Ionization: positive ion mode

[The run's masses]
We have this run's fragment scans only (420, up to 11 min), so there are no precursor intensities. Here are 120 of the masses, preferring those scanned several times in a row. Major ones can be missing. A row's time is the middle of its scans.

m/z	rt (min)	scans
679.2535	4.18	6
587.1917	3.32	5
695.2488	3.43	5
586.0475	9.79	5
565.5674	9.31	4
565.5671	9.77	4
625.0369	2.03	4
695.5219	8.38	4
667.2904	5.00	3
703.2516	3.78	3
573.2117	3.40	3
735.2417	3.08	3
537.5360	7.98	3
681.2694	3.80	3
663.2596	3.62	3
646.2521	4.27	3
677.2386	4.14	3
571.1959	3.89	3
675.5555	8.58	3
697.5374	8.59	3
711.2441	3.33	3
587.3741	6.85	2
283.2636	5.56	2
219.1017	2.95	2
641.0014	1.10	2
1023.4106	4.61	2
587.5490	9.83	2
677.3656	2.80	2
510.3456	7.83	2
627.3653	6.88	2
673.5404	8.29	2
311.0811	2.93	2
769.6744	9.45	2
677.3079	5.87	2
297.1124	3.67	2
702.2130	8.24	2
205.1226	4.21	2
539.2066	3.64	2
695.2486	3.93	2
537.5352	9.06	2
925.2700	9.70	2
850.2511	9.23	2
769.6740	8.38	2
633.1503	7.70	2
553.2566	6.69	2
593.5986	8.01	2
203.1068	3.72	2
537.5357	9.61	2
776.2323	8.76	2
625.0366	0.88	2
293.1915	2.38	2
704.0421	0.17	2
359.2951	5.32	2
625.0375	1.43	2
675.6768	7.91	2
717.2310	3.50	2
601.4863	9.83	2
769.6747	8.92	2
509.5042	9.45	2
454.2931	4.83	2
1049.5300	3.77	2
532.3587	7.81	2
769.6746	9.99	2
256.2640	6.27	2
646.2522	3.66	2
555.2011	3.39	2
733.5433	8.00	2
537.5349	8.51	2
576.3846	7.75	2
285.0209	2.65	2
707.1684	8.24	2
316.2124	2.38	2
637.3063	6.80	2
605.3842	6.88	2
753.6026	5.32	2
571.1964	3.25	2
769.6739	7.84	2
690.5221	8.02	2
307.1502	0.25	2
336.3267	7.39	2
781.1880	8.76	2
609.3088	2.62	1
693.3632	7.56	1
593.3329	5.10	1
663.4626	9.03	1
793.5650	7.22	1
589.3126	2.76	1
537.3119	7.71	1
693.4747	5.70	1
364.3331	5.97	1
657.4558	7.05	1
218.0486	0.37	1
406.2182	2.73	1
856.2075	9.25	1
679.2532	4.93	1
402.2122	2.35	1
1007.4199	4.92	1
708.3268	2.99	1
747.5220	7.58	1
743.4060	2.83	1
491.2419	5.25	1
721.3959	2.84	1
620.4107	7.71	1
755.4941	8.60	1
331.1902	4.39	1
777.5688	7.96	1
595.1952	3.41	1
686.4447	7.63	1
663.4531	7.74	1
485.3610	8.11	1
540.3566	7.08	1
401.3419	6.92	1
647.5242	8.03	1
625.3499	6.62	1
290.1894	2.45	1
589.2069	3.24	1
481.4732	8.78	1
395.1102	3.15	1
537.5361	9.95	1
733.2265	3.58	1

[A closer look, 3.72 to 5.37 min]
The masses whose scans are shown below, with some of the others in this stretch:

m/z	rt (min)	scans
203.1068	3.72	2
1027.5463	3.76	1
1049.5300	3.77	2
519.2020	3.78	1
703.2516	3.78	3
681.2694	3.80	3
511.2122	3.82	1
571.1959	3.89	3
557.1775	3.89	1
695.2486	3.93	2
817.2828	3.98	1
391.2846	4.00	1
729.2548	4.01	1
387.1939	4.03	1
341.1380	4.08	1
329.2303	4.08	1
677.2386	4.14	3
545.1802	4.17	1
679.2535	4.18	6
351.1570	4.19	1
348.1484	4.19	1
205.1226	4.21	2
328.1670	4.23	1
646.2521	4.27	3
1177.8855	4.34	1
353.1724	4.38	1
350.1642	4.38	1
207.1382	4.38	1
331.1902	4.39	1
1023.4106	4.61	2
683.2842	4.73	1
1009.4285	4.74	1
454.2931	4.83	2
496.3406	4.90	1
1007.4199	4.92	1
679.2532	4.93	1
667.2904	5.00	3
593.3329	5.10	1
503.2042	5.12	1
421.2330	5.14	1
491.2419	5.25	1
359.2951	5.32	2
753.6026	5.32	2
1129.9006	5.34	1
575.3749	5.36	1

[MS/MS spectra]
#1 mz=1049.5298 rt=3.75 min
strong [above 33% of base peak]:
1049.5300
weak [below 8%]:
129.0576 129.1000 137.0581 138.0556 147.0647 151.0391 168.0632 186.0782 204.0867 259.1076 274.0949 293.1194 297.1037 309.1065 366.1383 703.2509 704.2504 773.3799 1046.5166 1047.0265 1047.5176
Low-mass fragments fit 138.0556 C7H8NO2+. Formula: undetermined. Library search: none.

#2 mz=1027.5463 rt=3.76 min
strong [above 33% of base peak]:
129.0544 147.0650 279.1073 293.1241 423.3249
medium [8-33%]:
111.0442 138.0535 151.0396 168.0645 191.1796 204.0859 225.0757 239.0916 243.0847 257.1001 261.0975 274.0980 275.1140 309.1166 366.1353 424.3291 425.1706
C52H83O20+; most likely C52H82O20 as [M+H]+. No structure assigned. Estimated probability 0.95.
Ranked candidates for C52H82O20 [M+H]+:
- C=C1CCC2(C(=O)OC3OC(CO)C(O)C(O)C3O)CCC3(C)C(=CCC4C5(C)CCC(OC6OCC(O)C(O)C6OC6OC(C)C(O)C(OC7OC(C)C(O)C(O)C7O)C6O)C(C)(C)C5CCC43C)C2C1 (in silico) 0.17
- C=C1CCC2(C(=O)O)CCC3(C)C(=CCC4C5(C)CCC(OC6OCC(O)C(O)C6OC6OC(C)C(O)C(OC7OC(CO)C(O)C(OC8OC(C)C(O)C(O)C8O)C7O)C6O)C(C)(C)C5CCC43C)C2C1 0.08
- none of these 0.75
Assigned peaks:
- 111.0442 = C6H7O2+
- 129.0544 = C6H9O3+
- 147.0650 = C6H11O4+
- 151.0396 = C8H7O3+
- 191.1796 = C14H23+
- 225.0757 = C11H13O5+
- 239.0916 = C12H15O5+
- 261.0975 = C11H17O7+
- 279.1073 = C11H19O8+
- 293.1241 = C12H21O8+
- 423.3249 = C29H43O2+

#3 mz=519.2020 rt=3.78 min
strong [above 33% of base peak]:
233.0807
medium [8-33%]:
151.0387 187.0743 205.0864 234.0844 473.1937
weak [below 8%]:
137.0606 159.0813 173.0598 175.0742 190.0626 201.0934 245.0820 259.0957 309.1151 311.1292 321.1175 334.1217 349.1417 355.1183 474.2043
Best ion formula, uncertain: C30H31O8+. Estimated probability 0.89.
Assigned peaks:
- 137.0606 = C8H9O2+
- 151.0387 = C8H7O3+
- 159.0813 = C11H11O+
- 173.0598 = C11H9O2+
- 205.0864 = C12H13O3+
- 233.0807 = C13H13O4+
- 245.0820 = C14H13O4+
- 355.1183 = C20H19O6+

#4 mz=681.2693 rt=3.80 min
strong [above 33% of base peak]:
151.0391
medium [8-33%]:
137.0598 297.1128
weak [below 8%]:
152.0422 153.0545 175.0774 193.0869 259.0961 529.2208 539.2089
[M+H]+ of C40H40O10; best candidate, uncertain: Ramonanin B, (rel)-, C=C1C(c2ccc(O)c(OC)c2)OC(c2ccc(O)c(OC)c2)C12CCC1=C(C2)C(c2ccc(O)c(OC)c2)OC1c1ccc(O)c(OC)c1. Estimated probability 0.68.
Ranked candidates for C40H40O10 [M+H]+:
- Ramonanin B, (rel)-, C=C1C(c2ccc(O)c(OC)c2)OC(c2ccc(O)c(OC)c2)C12CCC1=C(C2)C(c2ccc(O)c(OC)c2)OC1c1ccc(O)c(OC)c1 0.68
- none of these 0.32
Assigned peaks:
- 137.0598 = C8H9O2+
- 151.0391 = C8H7O3+
- 153.0545 = C8H9O3+
- 193.0869 = C11H13O3+
- 259.0961 = C15H15O4+
- 297.1128 = C18H17O4+
- 529.2208 = C32H33O7+
- 539.2089 = C33H31O7+

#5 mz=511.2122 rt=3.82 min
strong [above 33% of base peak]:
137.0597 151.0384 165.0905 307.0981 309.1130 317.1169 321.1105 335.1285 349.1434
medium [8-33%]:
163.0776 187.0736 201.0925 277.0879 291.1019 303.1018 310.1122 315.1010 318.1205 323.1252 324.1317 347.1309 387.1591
Likely calcium adduct ion: CaC18H39N4O8S+. Estimated probability 0.65.

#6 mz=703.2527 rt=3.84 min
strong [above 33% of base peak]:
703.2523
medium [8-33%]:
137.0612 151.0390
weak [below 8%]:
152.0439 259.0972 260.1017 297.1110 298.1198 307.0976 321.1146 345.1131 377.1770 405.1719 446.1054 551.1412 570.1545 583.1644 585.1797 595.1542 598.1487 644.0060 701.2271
Appears at about the same time as scan 4, and the two masses fit one molecule, C40H40O10, as [M+H]+ there and [M+Na]+ here. That would make the ion C40H40NaO10+.
Ranked candidates for C40H40O10 [M+Na]+:
- Ramonanin B, (rel)-, C=C1C(c2ccc(O)c(OC)c2)OC(c2ccc(O)c(OC)c2)C12CCC1=C(C2)C(c2ccc(O)c(OC)c2)OC1c1ccc(O)c(OC)c1 0.27
- C=C1C(c2ccc(O)c(OC)c2)OC(c2ccc(O)c(OC)c2)C12CCC1=C(C2)C(c2ccc(O)c(CO)c2)OC1c1ccc(O)c(CO)c1 0.03
- none of these 0.70
Assigned peaks:
- 151.0390 = C8H7O3+
- 259.0972 = C15H15O4+
- 297.1110 = C16H18NaO4+
- 307.0976 = C19H15O4+
- 345.1131 = C22H17O4+
- 703.2523 = C40H40NaO10+ (precursor)

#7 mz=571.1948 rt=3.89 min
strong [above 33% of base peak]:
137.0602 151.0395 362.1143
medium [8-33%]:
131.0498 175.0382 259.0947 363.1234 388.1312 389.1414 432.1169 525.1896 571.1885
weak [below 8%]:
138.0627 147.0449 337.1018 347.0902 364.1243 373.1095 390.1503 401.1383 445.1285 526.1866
Precursor loses CH2O2 to 525.1896. Low-mass fragments fit 137.0602 C8H9O2+. Formula: undetermined. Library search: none.

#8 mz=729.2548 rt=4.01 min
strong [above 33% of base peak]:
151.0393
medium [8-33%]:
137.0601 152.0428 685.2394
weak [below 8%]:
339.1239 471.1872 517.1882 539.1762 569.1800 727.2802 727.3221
C40H41O13+; most likely C40H40O13 as [M+H]+. No structure assigned. Estimated probability 0.83.
Assigned peaks:
- 137.0601 = C8H9O2+
- 151.0393 = C8H7O3+
- 339.1239 = C20H19O5+
- 471.1872 = C22H31O11+
- 539.1762 = C25H31O13+
- 569.1800 = C33H29O9+

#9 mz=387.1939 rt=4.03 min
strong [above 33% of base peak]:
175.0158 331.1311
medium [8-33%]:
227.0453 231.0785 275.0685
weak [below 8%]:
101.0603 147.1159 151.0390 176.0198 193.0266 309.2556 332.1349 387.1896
Best ion formula, uncertain: C19H32O6P+. Estimated probability 0.66.
Ranked candidates for C19H31O6P [M+H]+:
- CC(C)(C)c1ccc(OP2(=O)OCC(CO)(CO)CO2)c(C(C)(C)C)c1 (in silico) 0.18
- none of these 0.82
Assigned peaks:
- 101.0603 = C5H9O2+
- 151.0390 = C8H7O3+
- 175.0158 = C6H8O4P+
- 193.0266 = C6H10O5P+
- 231.0785 = C10H16O4P+
- 275.0685 = C11H16O6P+
- 331.1311 = C15H24O6P+ (C4H8 lost)
- 387.1896 = C19H32O6P+ (precursor)

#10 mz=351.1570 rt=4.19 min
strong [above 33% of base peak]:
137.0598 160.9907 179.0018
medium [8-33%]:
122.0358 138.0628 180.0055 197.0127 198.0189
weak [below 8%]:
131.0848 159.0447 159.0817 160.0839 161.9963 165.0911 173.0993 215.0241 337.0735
C20H24NaO4+; most likely C20H24O4 as [M+Na]+. No structure assigned. Some main peaks are unassigned, so the spectrum may be mixed.

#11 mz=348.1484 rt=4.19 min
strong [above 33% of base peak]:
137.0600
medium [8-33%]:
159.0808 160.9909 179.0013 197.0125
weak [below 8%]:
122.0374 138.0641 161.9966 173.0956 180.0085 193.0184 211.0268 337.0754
Likely calcium adduct ion: CaC17H26NO4+. Estimated probability 0.52.

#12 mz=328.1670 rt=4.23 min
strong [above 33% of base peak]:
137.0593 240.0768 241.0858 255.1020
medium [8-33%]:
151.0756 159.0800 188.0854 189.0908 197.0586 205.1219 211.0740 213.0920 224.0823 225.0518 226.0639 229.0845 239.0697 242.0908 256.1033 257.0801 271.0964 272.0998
Likely calcium adduct ion: CaC14H28N2O4+. Estimated probability 0.60.

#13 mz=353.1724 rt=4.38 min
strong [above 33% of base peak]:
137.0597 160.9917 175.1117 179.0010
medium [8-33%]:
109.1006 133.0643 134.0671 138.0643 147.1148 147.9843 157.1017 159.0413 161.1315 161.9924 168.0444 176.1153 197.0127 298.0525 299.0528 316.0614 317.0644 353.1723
Tentatively dihydroguaiaretic acid, COc1cc(CC(C)C(C)Cc2ccc(O)c(OC)c2)ccc1O or a related isomer (C20H26O4, [M+Na]+). Estimated probability 0.51.
Ranked candidates for C20H26O4 [M+Na]+:
- dihydroguaiaretic acid, COc1cc(CC(C)C(C)Cc2ccc(O)c(OC)c2)ccc1O 0.38
- COc1cc(C(c2ccc(O)c(OC)c2)C(C)C(C)C)ccc1O 0.04
- none of these 0.58
Assigned peaks:
- 109.1006 = C8H13+
- 133.0643 = C9H9O+
- 137.0597 = C8H9O2+
- 157.1017 = C12H13+
- 159.0413 = C8H8NaO2+
- 175.1117 = C12H15O+
- 353.1723 = C20H26NaO4+ (precursor)

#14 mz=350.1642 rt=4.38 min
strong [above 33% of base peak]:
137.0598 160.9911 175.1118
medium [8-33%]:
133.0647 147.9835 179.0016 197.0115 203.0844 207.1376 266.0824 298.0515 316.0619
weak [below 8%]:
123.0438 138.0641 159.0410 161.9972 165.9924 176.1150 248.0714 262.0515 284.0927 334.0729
Low-mass fragments fit 123.0438 C7H7O2+. Formula: undetermined. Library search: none.

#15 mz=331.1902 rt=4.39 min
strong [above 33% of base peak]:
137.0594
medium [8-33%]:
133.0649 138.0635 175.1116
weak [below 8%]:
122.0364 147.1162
Appears at about the same time as scan 13, and the two masses fit one molecule, C20H26O4, as [M+Na]+ there and [M+H]+ here. [M+H]+ of C20H26O4, probably dihydroguaiaretic acid, COc1cc(CC(C)C(C)Cc2ccc(O)c(OC)c2)ccc1O. Estimated probability 0.73. Likely class: Dibenzylbutane lignans.
Ranked candidates for C20H26O4 [M+H]+:
- dihydroguaiaretic acid, COc1cc(CC(C)C(C)Cc2ccc(O)c(OC)c2)ccc1O 0.73
- none of these 0.27
Assigned peaks:
- 133.0649 = C9H9O+
- 137.0594 = C8H9O2+ from *Cc1ccc(O)c(OC)c1
- 147.1162 = C11H15+
- 175.1116 = C12H15O+

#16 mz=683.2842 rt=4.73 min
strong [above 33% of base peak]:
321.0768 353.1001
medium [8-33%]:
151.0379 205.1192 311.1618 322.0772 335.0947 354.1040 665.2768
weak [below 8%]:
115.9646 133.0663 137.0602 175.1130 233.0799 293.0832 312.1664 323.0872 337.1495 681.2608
Formula only (level 4): C31H36F2N10O6, [M+H]+.
Assigned peaks:
- 133.0663 = C6H10FO2+
- 175.1130 = C9H16FO2+
- 312.1664 = C13H22N5O4+
- 665.2768 = C31H35F2N10O5+ (H2O lost)

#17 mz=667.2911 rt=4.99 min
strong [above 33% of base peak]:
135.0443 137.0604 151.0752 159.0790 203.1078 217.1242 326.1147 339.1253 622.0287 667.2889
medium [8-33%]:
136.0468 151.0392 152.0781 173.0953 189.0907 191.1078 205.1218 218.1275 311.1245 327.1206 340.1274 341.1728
Low-mass fragments fit 137.0604 C8H9O2+. Formula: undetermined. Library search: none.

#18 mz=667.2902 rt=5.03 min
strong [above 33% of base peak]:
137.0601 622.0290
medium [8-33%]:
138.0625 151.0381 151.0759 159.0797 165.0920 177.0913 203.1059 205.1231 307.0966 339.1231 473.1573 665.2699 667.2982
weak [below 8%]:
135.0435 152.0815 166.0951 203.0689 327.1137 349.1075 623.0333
Low-mass fragments fit 151.0759 C9H11O2+, 137.0601 C8H9O2+. Formula: undetermined. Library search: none.

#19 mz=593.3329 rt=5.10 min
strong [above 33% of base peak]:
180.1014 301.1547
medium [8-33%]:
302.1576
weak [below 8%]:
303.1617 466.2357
C33H45N4O6+; most likely C33H44N4O6 as [M+H]+. No structure assigned. Estimated probability 0.99. Likely class: Tetrapyrroles and derivatives.
Ranked candidates for C33H44N4O6 [M+H]+:
- Urobilinogen, CCC1=C(C)C(Cc2[nH]c(Cc3[nH]c(CC4NC(=O)C(C)=C4CC)c(C)c3CCC(=O)O)c(CCC(=O)O)c2C)NC1=O 0.45
- none of these 0.55
Assigned peaks:
- 180.1014 = C10H14NO2+
- 301.1547 = C17H21N2O3+

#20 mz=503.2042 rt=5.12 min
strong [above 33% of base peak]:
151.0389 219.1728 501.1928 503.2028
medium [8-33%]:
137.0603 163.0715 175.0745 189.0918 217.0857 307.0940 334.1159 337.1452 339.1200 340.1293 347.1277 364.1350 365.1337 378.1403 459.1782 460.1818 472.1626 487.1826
Precursor loses CH5N to 472.1626. Low-mass fragments fit 137.0603 C8H9O2+. Formula: undetermined. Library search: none.

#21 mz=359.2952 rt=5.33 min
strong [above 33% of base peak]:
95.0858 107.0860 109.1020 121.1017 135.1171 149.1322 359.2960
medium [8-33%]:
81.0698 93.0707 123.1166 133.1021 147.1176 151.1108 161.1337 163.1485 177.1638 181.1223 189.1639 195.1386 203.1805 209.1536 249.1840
[M+H-H2O]+ of C24H40O3; best candidate, uncertain: Lithocholic acid, CC(CCC(=O)O)C1CCC2C3CCC4CC(O)CCC4(C)C3CCC12C. Estimated probability 0.60. Likely class: Steroids and steroid derivatives.
Ranked candidates for C24H40O3 [M+H-H2O]+:
- Lithocholic acid, CC(CCC(=O)O)C1CCC2C3CCC4CC(O)CCC4(C)C3CCC12C 0.60
- CC(CCC(=O)O)C1CCC2C3CCC4CCCC(O)C4(C)C3CCC12C 0.04
- 7alpha-Hydroxy-5beta-cholan-24-oic Acid, CC(CCC(=O)O)C1CCC2C3C(O)CC4CCCCC4(C)C3CCC12C 0.03
- none of these 0.33
Assigned peaks:
- 81.0698 = C6H9+
- 93.0707 = C7H9+
- 95.0858 = C7H11+
- 107.0860 = C8H11+
- 109.1020 = C8H13+
- 121.1017 = C9H13+
- 123.1166 = C9H15+
- 133.1021 = C10H13+
- 135.1171 = C10H15+
- 147.1176 = C11H15+
- 149.1322 = C11H17+
- 163.1485 = C12H19+
- 177.1638 = C13H21+
- 181.1223 = C11H17O2+
- 189.1639 = C14H21+
- 195.1386 = C12H19O2+
- 203.1805 = C15H23+
- 209.1536 = C13H21O2+
- 359.2960 = C24H39O2+ (precursor)

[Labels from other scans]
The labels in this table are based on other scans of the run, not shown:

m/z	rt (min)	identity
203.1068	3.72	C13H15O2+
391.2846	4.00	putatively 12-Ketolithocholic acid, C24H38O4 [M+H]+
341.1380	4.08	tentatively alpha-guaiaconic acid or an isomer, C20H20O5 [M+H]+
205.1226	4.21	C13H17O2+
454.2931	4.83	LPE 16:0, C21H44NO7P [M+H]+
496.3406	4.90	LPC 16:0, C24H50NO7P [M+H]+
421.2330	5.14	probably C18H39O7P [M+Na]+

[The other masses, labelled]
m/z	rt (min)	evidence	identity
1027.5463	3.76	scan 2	probably C52H82O20 [M+H]+
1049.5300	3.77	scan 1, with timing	probably [M+Na]+ of the molecule that gives 1027.5463 (C52H82O20)
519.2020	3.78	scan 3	tentatively C30H31O8+
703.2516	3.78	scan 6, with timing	probably [M+Na]+ of the molecule that gives 681.2694 (tentatively Ramonanin B, (rel)-)
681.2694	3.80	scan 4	tentatively Ramonanin B, (rel)-, C40H40O10 [M+H]+
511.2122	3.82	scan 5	probably a calcium adduct ion
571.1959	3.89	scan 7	unknown
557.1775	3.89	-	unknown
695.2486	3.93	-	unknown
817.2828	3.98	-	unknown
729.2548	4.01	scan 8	probably C40H40O13 [M+H]+
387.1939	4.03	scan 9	tentatively C19H32O6P+
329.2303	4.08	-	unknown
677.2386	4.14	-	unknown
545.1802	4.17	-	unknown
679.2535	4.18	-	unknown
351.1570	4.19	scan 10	probably C20H24O4 [M+Na]+ (the spectrum may be mixed)
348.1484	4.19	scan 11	probably a calcium adduct ion
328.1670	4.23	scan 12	probably a calcium adduct ion
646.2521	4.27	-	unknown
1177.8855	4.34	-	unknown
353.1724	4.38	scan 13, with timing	probably [M+Na]+ of the molecule that gives 331.1902 (likely dihydroguaiaretic acid)
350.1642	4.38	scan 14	unknown
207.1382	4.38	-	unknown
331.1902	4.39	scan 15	likely dihydroguaiaretic acid, C20H26O4 [M+H]+
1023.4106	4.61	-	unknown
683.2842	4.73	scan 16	probably C31H36F2N10O6 [M+H]+
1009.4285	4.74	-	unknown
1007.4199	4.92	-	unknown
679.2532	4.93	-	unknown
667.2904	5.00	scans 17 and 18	unknown
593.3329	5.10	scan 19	probably C33H44N4O6 [M+H]+
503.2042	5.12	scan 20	unknown
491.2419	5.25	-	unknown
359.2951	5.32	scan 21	tentatively Lithocholic acid, C24H40O3 [M+H-H2O]+
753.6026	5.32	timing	probably [2M+H]+ of the molecule that gives 359.2951 (tentatively Lithocholic acid)
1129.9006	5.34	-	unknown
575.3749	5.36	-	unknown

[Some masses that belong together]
- At 3.76 min, 2 masses probably come from one molecule, C52H82O20: 1027.5463 [M+H]+ and 1049.5300 [M+Na]+.
- At 3.80 min, 2 masses probably come from one molecule, tentatively Ramonanin B, (rel)- (C40H40O10): 681.2694 [M+H]+ and 703.2516 [M+Na]+.
- At 4.39 min, 2 masses probably come from one molecule, likely dihydroguaiaretic acid (C20H26O4): 331.1902 [M+H]+ and 353.1724 [M+Na]+.
- At 5.32 min, 2 masses probably come from one molecule, tentatively Lithocholic acid (C24H40O3): 359.2951 [M+H-H2O]+ and 753.6026 [2M+H]+.